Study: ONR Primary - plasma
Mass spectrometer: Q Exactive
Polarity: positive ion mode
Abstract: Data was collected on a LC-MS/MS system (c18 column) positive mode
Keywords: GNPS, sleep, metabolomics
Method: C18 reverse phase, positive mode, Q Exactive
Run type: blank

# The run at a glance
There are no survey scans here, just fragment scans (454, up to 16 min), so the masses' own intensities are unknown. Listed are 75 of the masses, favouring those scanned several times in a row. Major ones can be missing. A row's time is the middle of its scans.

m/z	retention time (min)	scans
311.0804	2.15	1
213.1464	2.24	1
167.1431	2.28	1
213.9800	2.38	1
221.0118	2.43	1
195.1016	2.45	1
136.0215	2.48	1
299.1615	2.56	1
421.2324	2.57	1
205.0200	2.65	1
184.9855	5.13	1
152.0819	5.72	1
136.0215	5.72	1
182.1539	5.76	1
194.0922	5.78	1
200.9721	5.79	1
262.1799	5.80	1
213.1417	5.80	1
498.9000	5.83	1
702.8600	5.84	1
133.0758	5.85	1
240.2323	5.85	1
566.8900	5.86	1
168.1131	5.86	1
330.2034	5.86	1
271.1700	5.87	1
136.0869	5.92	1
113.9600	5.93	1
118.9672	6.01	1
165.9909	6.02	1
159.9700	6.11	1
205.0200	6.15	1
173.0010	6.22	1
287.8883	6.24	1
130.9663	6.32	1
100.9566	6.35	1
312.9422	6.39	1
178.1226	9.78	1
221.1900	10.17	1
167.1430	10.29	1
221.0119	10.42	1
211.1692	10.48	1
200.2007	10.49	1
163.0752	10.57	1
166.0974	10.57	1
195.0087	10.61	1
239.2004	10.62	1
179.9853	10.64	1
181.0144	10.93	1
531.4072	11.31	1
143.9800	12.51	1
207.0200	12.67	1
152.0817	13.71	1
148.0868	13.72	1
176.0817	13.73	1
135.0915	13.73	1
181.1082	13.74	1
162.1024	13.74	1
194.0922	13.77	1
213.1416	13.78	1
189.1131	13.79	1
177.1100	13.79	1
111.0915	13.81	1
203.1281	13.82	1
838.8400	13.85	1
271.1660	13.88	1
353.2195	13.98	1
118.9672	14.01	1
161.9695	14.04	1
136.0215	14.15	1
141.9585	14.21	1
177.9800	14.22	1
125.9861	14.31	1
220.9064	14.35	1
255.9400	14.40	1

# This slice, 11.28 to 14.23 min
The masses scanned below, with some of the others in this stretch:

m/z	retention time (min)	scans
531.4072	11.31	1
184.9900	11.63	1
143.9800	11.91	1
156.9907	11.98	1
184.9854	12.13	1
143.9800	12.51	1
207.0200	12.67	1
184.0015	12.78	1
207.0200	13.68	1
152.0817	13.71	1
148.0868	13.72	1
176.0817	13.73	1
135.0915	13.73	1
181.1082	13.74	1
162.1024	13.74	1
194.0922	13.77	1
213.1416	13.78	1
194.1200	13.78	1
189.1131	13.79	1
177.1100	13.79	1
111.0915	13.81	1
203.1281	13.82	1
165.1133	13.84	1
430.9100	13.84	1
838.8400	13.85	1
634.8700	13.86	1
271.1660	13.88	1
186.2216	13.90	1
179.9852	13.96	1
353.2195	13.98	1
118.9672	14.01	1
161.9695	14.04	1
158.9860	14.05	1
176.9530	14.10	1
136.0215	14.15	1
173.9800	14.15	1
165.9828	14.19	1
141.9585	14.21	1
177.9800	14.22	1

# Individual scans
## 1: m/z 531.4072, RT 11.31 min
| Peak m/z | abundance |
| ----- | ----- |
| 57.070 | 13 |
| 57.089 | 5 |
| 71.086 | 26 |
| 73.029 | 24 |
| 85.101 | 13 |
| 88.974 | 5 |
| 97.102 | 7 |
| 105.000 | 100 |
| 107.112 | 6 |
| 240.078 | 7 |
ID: [M+H]+ of C30H58O5S; probably CCCCCCCCCCCCOC(=O)CCSCCC(=O)OCCCCCCC(O)CCCCC or a near isomer. Estimated probability 0.84. Likely class: Carboxylic acids and derivatives.
Peak assignments: 57.070 C4H9+; 71.086 C5H11+; 73.029 C3H5O2+; 85.101 C6H13+; 97.102 C7H13+; 105.000 C3H5O2S+

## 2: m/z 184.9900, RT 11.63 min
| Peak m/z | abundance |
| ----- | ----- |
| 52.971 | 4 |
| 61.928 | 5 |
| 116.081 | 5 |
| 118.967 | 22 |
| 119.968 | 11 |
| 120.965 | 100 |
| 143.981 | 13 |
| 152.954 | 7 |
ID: Likely inorganic or metal-containing ion. Estimated probability 0.80.

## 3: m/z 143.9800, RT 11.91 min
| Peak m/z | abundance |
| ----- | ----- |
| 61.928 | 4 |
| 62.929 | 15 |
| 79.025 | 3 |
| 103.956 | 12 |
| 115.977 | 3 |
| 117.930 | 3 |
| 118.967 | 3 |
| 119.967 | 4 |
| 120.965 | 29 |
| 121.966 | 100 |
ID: Likely inorganic or metal-containing ion. Estimated probability 0.80.

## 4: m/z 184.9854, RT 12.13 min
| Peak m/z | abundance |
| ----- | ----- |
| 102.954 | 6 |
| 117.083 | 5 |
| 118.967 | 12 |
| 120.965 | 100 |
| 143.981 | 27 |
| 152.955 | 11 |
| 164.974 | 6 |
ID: Likely inorganic or metal-containing ion. Estimated probability 0.80.

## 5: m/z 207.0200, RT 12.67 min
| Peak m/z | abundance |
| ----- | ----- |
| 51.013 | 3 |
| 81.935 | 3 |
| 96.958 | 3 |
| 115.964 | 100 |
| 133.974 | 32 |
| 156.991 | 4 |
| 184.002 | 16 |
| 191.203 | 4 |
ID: Likely inorganic or metal-containing ion. This scan alone may not settle the call. Estimated probability 0.78.

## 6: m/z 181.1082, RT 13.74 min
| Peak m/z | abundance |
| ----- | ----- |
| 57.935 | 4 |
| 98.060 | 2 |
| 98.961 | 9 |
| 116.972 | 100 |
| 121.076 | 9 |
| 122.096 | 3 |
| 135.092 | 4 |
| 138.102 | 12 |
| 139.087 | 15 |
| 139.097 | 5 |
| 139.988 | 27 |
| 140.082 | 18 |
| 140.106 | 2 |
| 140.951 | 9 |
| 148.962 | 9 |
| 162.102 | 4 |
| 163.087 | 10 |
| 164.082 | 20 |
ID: Best ion formula, uncertain: C8H13N4O+. The call may need more than this one scan. Some main peaks are unassigned, so the spectrum may be mixed.

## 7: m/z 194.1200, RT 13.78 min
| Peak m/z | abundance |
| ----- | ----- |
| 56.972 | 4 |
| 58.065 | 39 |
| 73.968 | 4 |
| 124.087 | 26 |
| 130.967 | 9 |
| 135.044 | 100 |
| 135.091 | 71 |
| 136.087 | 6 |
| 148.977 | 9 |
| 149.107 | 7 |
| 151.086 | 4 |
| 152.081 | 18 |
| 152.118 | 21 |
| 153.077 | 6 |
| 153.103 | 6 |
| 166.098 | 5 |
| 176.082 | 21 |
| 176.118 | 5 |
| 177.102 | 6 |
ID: No formula scored well. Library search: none.

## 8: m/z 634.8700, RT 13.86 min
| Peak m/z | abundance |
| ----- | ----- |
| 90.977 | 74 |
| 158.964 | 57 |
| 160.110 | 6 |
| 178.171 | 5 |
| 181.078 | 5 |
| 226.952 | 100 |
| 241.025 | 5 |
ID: Likely inorganic or metal-containing ion. Estimated probability 0.80.

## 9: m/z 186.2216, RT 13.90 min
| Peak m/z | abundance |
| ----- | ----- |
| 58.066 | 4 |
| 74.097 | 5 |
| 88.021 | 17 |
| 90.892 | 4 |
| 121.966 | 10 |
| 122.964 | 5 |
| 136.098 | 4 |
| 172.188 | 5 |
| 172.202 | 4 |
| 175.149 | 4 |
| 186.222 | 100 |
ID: The ion is C12H28N+.

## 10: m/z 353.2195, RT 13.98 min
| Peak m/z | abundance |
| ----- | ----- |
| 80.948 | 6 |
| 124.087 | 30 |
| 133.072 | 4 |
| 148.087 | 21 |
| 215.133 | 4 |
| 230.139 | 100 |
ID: No formula scored well. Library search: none.

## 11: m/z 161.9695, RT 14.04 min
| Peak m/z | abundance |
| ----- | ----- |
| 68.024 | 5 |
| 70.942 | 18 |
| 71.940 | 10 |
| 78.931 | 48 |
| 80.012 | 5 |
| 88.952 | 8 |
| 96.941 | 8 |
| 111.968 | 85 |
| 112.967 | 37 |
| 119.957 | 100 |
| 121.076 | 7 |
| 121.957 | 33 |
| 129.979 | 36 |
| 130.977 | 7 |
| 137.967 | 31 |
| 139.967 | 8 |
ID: Likely inorganic or metal-containing ion. Estimated probability 0.80.

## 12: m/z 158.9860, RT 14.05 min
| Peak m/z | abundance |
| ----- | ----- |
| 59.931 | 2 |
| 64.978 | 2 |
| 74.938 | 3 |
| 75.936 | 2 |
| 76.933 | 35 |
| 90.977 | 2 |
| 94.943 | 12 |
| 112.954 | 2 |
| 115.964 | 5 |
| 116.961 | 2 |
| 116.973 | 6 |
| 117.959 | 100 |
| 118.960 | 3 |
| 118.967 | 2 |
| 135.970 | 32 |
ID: Likely inorganic or metal-containing ion. Estimated probability 0.80.

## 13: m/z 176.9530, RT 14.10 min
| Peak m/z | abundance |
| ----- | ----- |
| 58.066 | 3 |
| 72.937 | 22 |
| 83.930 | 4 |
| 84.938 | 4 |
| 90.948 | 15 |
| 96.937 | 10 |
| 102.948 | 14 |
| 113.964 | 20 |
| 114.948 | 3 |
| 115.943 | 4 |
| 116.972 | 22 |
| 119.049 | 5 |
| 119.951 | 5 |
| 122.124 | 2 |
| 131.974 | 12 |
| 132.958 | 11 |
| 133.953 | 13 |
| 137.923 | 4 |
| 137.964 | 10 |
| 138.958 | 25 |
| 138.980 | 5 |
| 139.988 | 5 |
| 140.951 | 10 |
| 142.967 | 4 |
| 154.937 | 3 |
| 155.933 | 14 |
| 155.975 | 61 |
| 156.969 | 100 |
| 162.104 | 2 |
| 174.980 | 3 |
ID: Likely inorganic or metal-containing ion. Estimated probability 0.80.

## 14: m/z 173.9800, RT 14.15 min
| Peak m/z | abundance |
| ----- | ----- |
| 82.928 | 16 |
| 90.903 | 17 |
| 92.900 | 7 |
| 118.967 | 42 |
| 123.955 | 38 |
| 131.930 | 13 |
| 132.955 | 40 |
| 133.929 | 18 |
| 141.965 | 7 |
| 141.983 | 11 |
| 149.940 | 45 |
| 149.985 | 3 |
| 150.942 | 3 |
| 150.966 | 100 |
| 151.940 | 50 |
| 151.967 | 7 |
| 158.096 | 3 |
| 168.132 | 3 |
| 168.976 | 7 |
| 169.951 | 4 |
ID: Likely inorganic or metal-containing ion. Estimated probability 0.80.

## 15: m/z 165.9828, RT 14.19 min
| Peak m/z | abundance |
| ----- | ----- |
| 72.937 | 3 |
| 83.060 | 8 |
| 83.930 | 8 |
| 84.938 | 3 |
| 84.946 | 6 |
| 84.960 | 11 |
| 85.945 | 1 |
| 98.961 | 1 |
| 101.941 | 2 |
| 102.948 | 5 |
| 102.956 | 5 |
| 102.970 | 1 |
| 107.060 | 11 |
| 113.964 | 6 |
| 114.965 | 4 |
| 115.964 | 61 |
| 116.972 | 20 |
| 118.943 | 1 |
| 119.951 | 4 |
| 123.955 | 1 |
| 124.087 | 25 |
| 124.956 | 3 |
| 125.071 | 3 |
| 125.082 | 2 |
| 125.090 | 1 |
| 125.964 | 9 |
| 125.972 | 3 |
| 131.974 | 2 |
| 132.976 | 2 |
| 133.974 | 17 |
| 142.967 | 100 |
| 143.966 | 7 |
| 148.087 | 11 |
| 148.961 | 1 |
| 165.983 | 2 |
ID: Likely inorganic or metal-containing ion. Estimated probability 0.80.

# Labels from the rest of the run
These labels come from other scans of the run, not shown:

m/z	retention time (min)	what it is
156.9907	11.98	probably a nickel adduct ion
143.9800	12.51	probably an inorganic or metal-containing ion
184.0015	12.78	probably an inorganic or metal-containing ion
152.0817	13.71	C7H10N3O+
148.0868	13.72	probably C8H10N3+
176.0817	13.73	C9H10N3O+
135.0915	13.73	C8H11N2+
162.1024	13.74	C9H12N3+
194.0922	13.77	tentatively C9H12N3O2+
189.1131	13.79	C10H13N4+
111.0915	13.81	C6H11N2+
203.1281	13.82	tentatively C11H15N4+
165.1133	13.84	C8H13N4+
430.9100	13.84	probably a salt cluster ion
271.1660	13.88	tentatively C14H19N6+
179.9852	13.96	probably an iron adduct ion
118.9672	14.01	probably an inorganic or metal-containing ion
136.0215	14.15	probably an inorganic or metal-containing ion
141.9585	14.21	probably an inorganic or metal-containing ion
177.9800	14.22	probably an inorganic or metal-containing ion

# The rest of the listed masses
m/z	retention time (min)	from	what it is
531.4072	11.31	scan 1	likely CCCCCCCCCCCCOC(=O)CCSCCC(=O)OCCCCCCC(O)CCCCC or an isomer, C30H58O5S [M+H]+, usually a lab contaminant
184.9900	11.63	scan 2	probably an inorganic or metal-containing ion
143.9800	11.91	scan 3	probably an inorganic or metal-containing ion
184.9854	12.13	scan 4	probably an inorganic or metal-containing ion
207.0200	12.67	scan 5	probably an inorganic or metal-containing ion
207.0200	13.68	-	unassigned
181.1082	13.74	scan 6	tentatively C8H13N4O+ (the spectrum may be mixed)
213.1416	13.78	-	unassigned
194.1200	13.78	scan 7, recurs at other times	unassigned (perhaps background, or a peak's tail)
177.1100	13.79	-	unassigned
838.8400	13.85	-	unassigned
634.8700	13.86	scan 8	probably an inorganic or metal-containing ion
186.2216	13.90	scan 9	probably C12H28N+
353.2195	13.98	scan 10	unassigned
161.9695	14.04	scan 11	probably an inorganic or metal-containing ion
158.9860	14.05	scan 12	probably an inorganic or metal-containing ion
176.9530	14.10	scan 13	probably an inorganic or metal-containing ion
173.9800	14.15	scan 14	probably an inorganic or metal-containing ion
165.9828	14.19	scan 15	probably an inorganic or metal-containing ion